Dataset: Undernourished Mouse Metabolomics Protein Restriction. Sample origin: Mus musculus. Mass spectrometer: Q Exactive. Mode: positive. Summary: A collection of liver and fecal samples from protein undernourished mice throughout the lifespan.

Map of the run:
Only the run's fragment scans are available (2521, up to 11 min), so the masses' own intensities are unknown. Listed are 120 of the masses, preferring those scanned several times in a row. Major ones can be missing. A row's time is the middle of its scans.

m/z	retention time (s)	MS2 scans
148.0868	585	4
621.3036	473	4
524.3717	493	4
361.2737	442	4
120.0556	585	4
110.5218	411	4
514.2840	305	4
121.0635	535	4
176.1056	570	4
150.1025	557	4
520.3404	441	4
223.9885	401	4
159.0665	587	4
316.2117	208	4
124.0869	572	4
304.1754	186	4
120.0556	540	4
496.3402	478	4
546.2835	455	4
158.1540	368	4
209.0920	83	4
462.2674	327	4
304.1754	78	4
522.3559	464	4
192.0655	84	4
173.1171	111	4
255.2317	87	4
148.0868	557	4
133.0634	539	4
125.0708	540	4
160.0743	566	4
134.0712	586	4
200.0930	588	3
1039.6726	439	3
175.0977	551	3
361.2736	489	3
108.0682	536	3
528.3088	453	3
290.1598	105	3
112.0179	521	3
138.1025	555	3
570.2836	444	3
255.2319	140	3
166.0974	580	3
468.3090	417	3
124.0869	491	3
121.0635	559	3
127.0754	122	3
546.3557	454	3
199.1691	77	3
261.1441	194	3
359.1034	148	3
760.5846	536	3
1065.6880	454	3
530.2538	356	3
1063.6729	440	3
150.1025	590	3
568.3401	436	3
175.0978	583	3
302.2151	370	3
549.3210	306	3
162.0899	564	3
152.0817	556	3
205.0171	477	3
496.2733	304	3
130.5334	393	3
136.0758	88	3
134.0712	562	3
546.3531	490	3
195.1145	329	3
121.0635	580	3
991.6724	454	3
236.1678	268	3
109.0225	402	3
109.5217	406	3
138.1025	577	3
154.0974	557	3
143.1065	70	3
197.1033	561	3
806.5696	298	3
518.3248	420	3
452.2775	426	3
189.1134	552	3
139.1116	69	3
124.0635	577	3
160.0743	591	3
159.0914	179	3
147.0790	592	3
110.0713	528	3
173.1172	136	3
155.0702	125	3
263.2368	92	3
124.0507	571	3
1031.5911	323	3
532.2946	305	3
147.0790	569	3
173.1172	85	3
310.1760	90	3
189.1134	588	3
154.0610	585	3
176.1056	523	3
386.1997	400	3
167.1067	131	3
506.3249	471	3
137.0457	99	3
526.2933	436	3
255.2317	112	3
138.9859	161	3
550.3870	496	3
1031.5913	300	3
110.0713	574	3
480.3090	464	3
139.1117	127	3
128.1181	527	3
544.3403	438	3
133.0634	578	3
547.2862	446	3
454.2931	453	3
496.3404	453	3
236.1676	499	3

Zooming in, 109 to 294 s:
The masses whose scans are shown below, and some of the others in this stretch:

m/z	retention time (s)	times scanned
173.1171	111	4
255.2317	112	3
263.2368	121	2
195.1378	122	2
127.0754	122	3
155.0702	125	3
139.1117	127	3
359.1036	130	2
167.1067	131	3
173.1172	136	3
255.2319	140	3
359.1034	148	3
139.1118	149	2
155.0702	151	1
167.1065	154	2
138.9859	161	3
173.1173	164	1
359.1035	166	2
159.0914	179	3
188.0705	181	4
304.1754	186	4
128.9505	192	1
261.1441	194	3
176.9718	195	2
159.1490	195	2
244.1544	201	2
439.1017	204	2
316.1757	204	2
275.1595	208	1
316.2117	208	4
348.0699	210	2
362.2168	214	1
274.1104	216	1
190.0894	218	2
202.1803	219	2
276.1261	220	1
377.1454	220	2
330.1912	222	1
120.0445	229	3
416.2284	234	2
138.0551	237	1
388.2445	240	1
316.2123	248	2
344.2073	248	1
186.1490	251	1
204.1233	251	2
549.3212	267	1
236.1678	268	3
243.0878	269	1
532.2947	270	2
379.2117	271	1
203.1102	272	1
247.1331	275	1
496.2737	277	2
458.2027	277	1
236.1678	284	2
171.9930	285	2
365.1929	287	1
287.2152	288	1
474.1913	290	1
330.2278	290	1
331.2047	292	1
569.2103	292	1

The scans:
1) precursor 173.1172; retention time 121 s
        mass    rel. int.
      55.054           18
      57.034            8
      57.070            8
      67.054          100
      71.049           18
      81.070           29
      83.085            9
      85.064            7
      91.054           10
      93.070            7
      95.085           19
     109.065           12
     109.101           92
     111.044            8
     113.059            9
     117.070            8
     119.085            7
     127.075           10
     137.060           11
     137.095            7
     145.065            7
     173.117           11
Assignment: Ion formula C9H17O3+; adduct and structure open.
Annotated peaks:
173.117 C9H17O3+ (precursor)
137.095 C9H13O+ loss of 2 H2O
127.075 C7H11O2+ loss of C2H6O
119.085 C9H11+ loss of 3 H2O
113.059 C6H9O2+ loss of C3H8O
111.044 C6H7O2+
109.101 C8H13+ loss of CH2O2 + H2O
109.065 C7H9O+
95.085 C7H11+ loss of C2H6O3
93.070 C7H9+
91.054 C7H7+
85.064 C5H9O+ loss of C4H8O2
83.085 C6H11+ loss of C3H6O3
81.070 C6H9+ loss of C3H8O3
71.049 C4H7O+
67.054 C5H7+
57.070 C4H9+
57.034 C3H5O+
55.054 C4H7+

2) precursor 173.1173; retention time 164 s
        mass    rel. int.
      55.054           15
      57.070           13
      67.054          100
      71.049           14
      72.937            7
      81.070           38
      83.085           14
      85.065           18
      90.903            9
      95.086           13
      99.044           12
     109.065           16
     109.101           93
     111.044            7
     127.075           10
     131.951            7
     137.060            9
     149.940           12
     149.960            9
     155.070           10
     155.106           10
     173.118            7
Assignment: Ion formula C9H17O3+; adduct and structure open.
Annotated peaks:
173.118 C9H17O3+ (precursor)
155.106 C9H15O2+ loss of H2O
127.075 C7H11O2+ loss of C2H6O
111.044 C6H7O2+
109.101 C8H13+ loss of CH2O2 + H2O
109.065 C7H9O+
99.044 C5H7O2+ loss of C4H10O
95.086 C7H11+ loss of C2H6O3
85.065 C5H9O+ loss of C4H8O2
83.085 C6H11+ loss of C3H6O3
81.070 C6H9+ loss of C3H8O3
71.049 C4H7O+
67.054 C5H7+
57.070 C4H9+
55.054 C4H7+

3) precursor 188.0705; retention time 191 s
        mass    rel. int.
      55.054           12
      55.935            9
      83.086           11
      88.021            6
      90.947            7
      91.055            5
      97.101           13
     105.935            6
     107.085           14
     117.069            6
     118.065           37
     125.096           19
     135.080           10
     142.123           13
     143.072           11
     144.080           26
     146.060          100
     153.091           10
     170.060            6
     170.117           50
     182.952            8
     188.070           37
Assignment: Ion formula C11H10NO2+; adduct and structure open. Possibly formed in the source.
Annotated peaks:
188.070 C11H10NO2+ (precursor)
170.060 C11H8NO+ loss of H2O
146.060 C9H8NO+ loss of C2H2O
144.080 C10H10N+ loss of CO2
143.072 C10H9N+•
118.065 C8H8N+ loss of C3H2O2
117.069 C9H9+ loss of C2HNO2
91.055 C7H7+ loss of C4H3NO2

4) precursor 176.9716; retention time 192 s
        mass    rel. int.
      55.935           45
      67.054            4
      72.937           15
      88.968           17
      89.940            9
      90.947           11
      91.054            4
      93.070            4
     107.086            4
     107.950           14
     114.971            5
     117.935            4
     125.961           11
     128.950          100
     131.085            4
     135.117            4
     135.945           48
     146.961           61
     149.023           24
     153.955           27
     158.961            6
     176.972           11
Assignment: Reads as inorganic or metal-containing ion.

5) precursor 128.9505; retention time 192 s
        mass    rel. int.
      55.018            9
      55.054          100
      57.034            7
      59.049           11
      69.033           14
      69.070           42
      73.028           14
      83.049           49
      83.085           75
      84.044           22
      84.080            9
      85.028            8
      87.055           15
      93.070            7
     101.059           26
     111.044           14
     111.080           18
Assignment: Unknown.

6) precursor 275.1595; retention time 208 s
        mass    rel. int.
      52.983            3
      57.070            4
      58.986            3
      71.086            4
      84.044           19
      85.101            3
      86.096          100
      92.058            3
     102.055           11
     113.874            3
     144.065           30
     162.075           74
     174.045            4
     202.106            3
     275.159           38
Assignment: Ion C12H23N2O5+, likely [M+H]+ of C12H22N2O5; structure open. Class: Carboxylic acids and derivatives.
Annotated peaks:
275.159 C12H23N2O5+ (precursor)
162.075 C6H12NO4+
144.065 C6H10NO3+
102.055 C4H8NO2+
86.096 C5H12N+
84.044 C4H6NO+
57.070 C4H9+
Ranked candidates for C12H22N2O5 [M+H]+:
0.11 COC(=O)C(CCC(=O)O)NC(=O)C(N)CC(C)C (in silico)
0.89 none of these

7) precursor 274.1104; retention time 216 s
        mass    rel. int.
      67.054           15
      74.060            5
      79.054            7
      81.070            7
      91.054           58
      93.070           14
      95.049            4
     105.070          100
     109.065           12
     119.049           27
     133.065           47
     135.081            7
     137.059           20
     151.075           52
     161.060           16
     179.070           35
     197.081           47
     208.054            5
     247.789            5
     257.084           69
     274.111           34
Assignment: Ion formula probably C12H20NO4S+.
Annotated peaks:
274.111 C12H20NO4S+ (precursor)
257.084 C12H17O4S+ loss of NH3
197.081 C10H13O4+ loss of C2H7NS
179.070 C10H11O3+
161.060 C10H9O2+
151.075 C9H11O2+
137.059 C8H9O2+
135.081 C9H11O+
133.065 C9H9O+
119.049 C8H7O+
109.065 C7H9O+
105.070 C8H9+
95.049 C6H7O+
93.070 C7H9+
91.054 C7H7+
81.070 C6H9+
79.054 C6H7+
67.054 C5H7+

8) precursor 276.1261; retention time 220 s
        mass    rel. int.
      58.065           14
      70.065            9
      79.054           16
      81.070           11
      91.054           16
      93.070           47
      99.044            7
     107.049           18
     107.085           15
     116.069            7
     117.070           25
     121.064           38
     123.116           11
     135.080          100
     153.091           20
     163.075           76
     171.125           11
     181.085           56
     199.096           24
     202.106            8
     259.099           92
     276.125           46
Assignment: Ion formula C12H22NO4S+; adduct and structure open.
Annotated peaks:
276.125 C12H22NO4S+ (precursor)
259.099 C12H19O4S+ loss of NH3
199.096 C10H15O4+ loss of C2H7NS
181.085 C10H13O3+
163.075 C10H11O2+
153.091 C9H13O2+
135.080 C9H11O+
123.116 C9H15+
121.064 C8H9O+
117.070 C9H9+
107.085 C8H11+
107.049 C7H7O+
99.044 C5H7O2+
93.070 C7H9+
91.054 C7H7+
81.070 C6H9+
79.054 C6H7+

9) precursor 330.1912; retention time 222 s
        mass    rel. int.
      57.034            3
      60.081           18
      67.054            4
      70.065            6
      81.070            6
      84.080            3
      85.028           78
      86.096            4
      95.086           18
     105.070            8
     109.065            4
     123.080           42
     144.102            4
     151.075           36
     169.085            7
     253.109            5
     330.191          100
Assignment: Fragments are those of a acylcarnitine. Mass fits CAR 9:2;O2, C16H27NO6, as [M+H]+.
Annotated peaks:
330.191 C16H28NO6+ (precursor)
169.085 C9H13O3+
151.075 C9H11O2+
144.102 C7H14NO2+
123.080 C8H11O+
109.065 C7H9O+
105.070 C8H9+
95.086 C7H11+
86.096 C5H12N+
85.028 C4H5O2+
81.070 C6H9+
70.065 C4H8N+
67.054 C5H7+
60.081 C3H10N+

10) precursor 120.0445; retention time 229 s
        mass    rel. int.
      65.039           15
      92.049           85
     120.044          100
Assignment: Ion C7H6NO+, likely [M+H]+ of C7H5NO; structure open.
Annotated peaks:
120.044 C7H6NO+ (precursor)
92.049 C6H6N+ loss of CO
65.039 C5H5+ loss of C2HNO
Ranked candidates for C7H5NO [M+H]+:
0.44 2-Hydroxybenzonitrile, N#Cc1ccccc1O
0.06 4-Hydroxybenzonitrile, N#Cc1ccc(O)cc1
0.03 Anthranil, c1ccc2nocc2c1
0.47 none of these

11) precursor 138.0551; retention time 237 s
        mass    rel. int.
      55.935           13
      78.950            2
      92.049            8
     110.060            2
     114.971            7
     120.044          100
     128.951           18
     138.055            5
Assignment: Ion formula C7H8NO2+; adduct and structure open. Class: Benzene and substituted derivatives.
Annotated peaks:
138.055 C7H8NO2+ (precursor)
120.044 C7H6NO+ loss of H2O
92.049 C6H6N+ loss of CH2O2

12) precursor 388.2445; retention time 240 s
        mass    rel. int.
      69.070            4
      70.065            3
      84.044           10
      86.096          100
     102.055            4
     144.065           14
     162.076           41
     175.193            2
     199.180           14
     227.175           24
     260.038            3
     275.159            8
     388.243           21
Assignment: Ion C18H34N3O6+, likely [M+H]+ of C18H33N3O6; structure open.
Annotated peaks:
388.243 C18H34N3O6+ (precursor)
275.159 C12H23N2O5+
227.175 C12H23N2O2+
199.180 C11H23N2O+
162.076 C6H12NO4+
144.065 C6H10NO3+
86.096 C5H12N+
84.044 C4H6NO+
69.070 C5H9+

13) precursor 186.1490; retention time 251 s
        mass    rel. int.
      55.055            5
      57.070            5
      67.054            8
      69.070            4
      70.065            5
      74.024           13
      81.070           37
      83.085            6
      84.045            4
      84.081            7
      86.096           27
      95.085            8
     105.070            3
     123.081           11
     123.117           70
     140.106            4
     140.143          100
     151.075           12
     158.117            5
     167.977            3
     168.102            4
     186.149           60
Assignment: Level 3: related to the [M+H-H2O]+ ion of 2-amino-3-hydroxynonanoic acid, CCCCCCC(O)C(N)C(=O)O, with +CH2 (+14.0157 Da). (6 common, 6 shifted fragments) That gives C10H20NO2+. Probably one more CH2 (methylated form or homolog); the site is not known. The formula is firmer than the structure.
Annotated peaks:
186.149 C10H20NO2+ (precursor)
140.143 C9H18N+ loss of CH2O2
123.117 C9H15+ loss of CH5NO2
95.085 C7H11+ loss of C3H9NO2
84.081 C5H10N+
83.085 C6H11+
81.070 C6H9+
74.024 C2H4NO2+
70.065 C4H8N+
69.070 C5H9+
67.054 C5H7+
57.070 C4H9+
55.055 C4H7+

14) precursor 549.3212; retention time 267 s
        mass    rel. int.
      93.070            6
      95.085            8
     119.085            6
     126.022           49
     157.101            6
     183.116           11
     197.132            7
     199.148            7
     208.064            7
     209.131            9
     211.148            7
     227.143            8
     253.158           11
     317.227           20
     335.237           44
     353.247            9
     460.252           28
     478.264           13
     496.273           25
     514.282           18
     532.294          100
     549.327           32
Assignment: Ion formula probably C26H49N2O8S+.
Annotated peaks:
532.294 C26H46NO8S+ loss of NH3
514.282 C26H44NO7S+ loss of H2O + NH3
496.273 C26H42NO6S+ loss of 2 H2O + NH3
460.252 C26H38NO4S+
227.143 C16H19O+
211.148 C16H19+
209.131 C8H21N2O2S+
208.064 C7H14NO4S+
199.148 C15H19+
197.132 C15H17+
183.116 C14H15+
157.101 C12H13+
126.022 C2H8NO3S+
119.085 C9H11+
95.085 C7H11+
93.070 C7H9+
Ranked candidates for C26H45NO8S [M+NH4]+:
0.05 CC(CCC(=O)NCCS(=O)(=O)O)C1CCC2(O)C3C(O)CC4CC(O)CC(O)C4(C)C3CCC12C
0.05 CC(CCC(=O)NCCS(=O)(=O)O)C1CCC2C3C(O)CC4C(O)C(O)CCC4(C)C3CC(O)C12C
0.90 none of these

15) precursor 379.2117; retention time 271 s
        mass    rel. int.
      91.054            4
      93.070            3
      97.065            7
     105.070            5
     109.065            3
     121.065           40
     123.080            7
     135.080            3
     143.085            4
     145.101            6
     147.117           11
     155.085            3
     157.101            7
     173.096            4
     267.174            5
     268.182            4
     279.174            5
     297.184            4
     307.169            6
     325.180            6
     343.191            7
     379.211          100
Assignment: Ion C21H31O6+, likely [M+H]+ of C21H30O6; structure open. Class: Steroids and steroid derivatives.
Annotated peaks:
379.211 C21H31O6+ (precursor)
343.191 C21H27O4+ loss of 2 H2O
325.180 C21H25O3+ loss of 3 H2O
307.169 C21H23O2+
297.184 C20H25O2+
279.174 C20H23O+
268.182 C19H24O+•
267.174 C19H23O+
173.096 C12H13O+
157.101 C12H13+
155.085 C12H11+
147.117 C11H15+
145.101 C11H13+
143.085 C11H11+
135.080 C9H11O+
123.080 C8H11O+
121.065 C8H9O+
109.065 C7H9O+
105.070 C8H9+
97.065 C6H9O+
93.070 C7H9+
91.054 C7H7+
Ranked candidates for C21H30O6 [M+H]+:
0.14 CC12CCC(=O)C=C1CCC1C2C(O)CC2(C)C1CCC2(O)C(=O)C(O)O
0.08 18-hydroxycortisol, CC12CCC(=O)C=C1CCC1C2C(O)CC2(CO)C1CCC2(O)C(=O)CO
0.05 CC12CCC(=O)C=C1CC(O)C1C2C(O)CC2(C)C1CCC2(O)C(=O)CO
0.05 CC12CCC(=O)C=C1CCC1C2C(O)CC23COC(O)(CO)C2(O)CCC13
0.04 CC12CCC(=O)C=C1CCC1C2C(O)CC2(C)C(O)(C(=O)CO)CCC12O
0.64 none of these

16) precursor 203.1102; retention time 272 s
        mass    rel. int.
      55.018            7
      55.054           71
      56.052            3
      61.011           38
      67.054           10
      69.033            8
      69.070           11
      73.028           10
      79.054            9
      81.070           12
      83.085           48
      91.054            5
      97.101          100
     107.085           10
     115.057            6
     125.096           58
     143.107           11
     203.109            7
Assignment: Ion formula C10H19O2S+; adduct and structure open.
Annotated peaks:
203.109 C10H19O2S+ (precursor)
143.107 C8H15O2+ loss of C2H4S
125.096 C8H13O+ loss of C2H6OS
115.057 C6H11S+ loss of C4H8O2
107.085 C8H11+
97.101 C7H13+
91.054 C7H7+
83.085 C6H11+
81.070 C6H9+
79.054 C6H7+
73.028 C3H5O2+
69.070 C5H9+
69.033 C4H5O+
67.054 C5H7+
61.011 C2H5S+
55.054 C4H7+
55.018 C3H3O+

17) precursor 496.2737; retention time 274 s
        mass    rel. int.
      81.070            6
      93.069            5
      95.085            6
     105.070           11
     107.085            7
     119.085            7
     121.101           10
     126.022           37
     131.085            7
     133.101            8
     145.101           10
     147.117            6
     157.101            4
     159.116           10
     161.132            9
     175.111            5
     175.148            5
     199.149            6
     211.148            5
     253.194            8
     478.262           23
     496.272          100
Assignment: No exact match. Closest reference: taurohyocholic acid, CC(CCC(=O)NCCS(=O)(=O)O)C1CCC2C3C(O)C(O)C4CC(O)CCC4(C)C3CCC12C ([M+H-H2O]+ 498.2884), shifted by -2.0157 (-H2). 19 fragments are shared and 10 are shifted. Ion formula C26H42NO6S+. Treat the relationship as a lead only.
Annotated peaks:
496.272 C26H42NO6S+ (precursor)
211.148 C16H19+
199.149 C15H19+
175.148 C13H19+
175.111 C12H15O+
161.132 C12H17+
159.116 C12H15+
157.101 C12H13+
147.117 C11H15+
145.101 C11H13+
133.101 C10H13+
131.085 C10H11+
126.022 C2H8NO3S+
121.101 C9H13+
119.085 C9H11+
107.085 C8H11+
105.070 C8H9+
95.085 C7H11+
93.069 C7H9+
81.070 C6H9+

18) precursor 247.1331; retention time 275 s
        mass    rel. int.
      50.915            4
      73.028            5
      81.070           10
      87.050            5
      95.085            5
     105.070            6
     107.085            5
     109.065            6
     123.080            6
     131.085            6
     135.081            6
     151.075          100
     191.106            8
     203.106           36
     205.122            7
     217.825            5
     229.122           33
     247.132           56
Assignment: Ion formula C15H19O3+; adduct and structure open. Class: Benzopyrans.
Annotated peaks:
247.132 C15H19O3+ (precursor)
229.122 C15H17O2+ loss of H2O
205.122 C13H17O2+ loss of C2H2O
203.106 C13H15O2+ loss of C2H4O
191.106 C12H15O2+ loss of C3H4O
151.075 C9H11O2+ loss of C6H8O
131.085 C10H11+
123.080 C8H11O+
109.065 C7H9O+
107.085 C8H11+
105.070 C8H9+
95.085 C7H11+
81.070 C6H9+
73.028 C3H5O2+

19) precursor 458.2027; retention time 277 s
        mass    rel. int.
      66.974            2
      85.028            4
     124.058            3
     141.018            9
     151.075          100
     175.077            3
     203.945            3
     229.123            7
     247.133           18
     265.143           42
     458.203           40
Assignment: Ion C21H32NO10+, likely [M+NH4]+ of C21H28O10; structure open. Class: Organooxygen compounds.
Annotated peaks:
458.203 C21H32NO10+ (precursor)
265.143 C15H21O4+
247.133 C15H19O3+
229.123 C15H17O2+
151.075 C9H11O2+
141.018 C6H5O4+
Ranked candidates for C21H28O10 [M+NH4]+:
0.45 gamma-CEHC glucuronide, Cc1c(OC2OC(C(=O)O)C(O)C(O)C2O)cc2c(c1C)OC(C)(CCC(=O)O)CC2
0.55 none of these

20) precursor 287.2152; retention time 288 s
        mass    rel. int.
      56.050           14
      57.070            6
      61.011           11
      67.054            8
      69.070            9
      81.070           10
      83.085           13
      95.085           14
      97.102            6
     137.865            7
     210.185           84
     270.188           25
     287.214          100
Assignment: Ion formula C15H31N2OS+; adduct and structure open.
Annotated peaks:
287.214 C15H31N2OS+ (precursor)
270.188 C15H28NOS+ loss of NH3
210.185 C13H24NO+ loss of C2H7NS
97.102 C7H13+
95.085 C7H11+
83.085 C6H11+
81.070 C6H9+
69.070 C5H9+
67.054 C5H7+
61.011 C2H5S+
57.070 C4H9+
56.050 C3H6N+

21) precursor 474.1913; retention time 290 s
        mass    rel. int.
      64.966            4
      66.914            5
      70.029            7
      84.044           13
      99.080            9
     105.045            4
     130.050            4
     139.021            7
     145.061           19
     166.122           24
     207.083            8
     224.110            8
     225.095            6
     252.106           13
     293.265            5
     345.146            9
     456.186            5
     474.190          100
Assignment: By mass alone: 166.122 C10H16NO+, 145.061 C5H9N2O3+, 130.050 C5H8NO3+, 105.045 C6H5N2+, 99.080 C6H11O+, 84.044 C4H6NO+, 70.029 C3H4NO+. Often a marker: 84.044 (glutamate or glutamine fragment); isomers are possible.

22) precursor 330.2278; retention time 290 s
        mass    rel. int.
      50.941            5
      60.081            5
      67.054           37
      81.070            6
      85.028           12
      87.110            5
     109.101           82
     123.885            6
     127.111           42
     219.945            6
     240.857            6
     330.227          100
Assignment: Ion formula C17H32NO5+; adduct and structure open.
Annotated peaks:
330.227 C17H32NO5+ (precursor)
127.111 C8H15O+
109.101 C8H13+
85.028 C4H5O2+
81.070 C6H9+
67.054 C5H7+
60.081 C3H10N+

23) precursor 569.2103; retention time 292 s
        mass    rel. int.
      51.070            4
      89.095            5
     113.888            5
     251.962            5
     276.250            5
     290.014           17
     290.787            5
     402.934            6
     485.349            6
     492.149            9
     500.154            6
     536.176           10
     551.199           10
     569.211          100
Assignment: Precursor loses H2O to 551.199. Ranked ion formulas (unconfirmed): C27H34N2NaO10+, score 0.75. The first would be C27H34N2O10 as [M+Na]+. Under C27H34N2NaO10+: assigned product ions: 551.199 C27H32N2NaO9+, 500.154 C25H26NO10+, 290.014 C9H8NO10+, 89.095 C5H13O+.

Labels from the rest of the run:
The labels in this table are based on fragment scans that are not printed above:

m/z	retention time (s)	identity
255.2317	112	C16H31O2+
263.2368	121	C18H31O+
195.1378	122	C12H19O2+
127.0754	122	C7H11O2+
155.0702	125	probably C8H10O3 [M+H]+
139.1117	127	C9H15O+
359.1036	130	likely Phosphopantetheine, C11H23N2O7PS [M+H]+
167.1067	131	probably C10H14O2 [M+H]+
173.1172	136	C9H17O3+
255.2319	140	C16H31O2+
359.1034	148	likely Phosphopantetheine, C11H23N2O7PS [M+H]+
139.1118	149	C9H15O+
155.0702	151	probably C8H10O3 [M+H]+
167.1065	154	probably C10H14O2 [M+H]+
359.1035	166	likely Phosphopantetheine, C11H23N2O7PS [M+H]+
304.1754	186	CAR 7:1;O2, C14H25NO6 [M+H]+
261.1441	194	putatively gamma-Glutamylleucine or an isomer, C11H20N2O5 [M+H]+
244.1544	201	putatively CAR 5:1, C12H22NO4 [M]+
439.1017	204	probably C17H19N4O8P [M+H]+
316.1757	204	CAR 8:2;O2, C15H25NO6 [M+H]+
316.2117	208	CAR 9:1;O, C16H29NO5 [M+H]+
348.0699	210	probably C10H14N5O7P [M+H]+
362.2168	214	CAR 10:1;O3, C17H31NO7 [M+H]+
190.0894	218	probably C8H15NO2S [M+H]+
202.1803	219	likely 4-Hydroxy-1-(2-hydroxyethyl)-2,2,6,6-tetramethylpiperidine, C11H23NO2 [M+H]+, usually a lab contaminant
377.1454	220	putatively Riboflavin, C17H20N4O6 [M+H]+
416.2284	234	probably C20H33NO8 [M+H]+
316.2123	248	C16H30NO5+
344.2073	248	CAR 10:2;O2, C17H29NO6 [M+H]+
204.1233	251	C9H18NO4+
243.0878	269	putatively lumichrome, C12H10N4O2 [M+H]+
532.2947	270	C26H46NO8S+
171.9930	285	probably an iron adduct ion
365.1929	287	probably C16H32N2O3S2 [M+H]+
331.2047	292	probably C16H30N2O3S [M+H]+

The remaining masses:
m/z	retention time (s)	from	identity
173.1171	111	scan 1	C9H17O3+
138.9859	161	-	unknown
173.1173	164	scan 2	C9H17O3+
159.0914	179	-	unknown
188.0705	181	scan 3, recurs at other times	C11H10NO2+ (perhaps background, or a peak's tail)
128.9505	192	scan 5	unknown
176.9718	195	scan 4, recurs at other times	probably an inorganic or metal-containing ion (perhaps background, or a peak's tail)
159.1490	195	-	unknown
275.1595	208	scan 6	probably C12H22N2O5 [M+H]+
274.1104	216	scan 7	tentatively C12H20NO4S+
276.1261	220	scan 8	C12H22NO4S+
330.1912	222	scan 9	CAR 9:2;O2, C16H27NO6 [M+H]+
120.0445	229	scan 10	probably C7H5NO [M+H]+
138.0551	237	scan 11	C7H8NO2+
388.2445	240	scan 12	probably C18H33N3O6 [M+H]+
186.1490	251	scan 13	C10H20NO2+
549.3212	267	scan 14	tentatively C26H49N2O8S+
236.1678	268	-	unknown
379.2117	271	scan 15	probably C21H30O6 [M+H]+
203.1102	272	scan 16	C10H19O2S+
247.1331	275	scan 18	C15H19O3+
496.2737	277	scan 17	C26H42NO6S+
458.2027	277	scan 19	probably C21H28O10 [M+NH4]+
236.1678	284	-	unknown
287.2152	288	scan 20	C15H31N2OS+
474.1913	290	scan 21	unknown
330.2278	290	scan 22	C17H32NO5+
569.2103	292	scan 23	unknown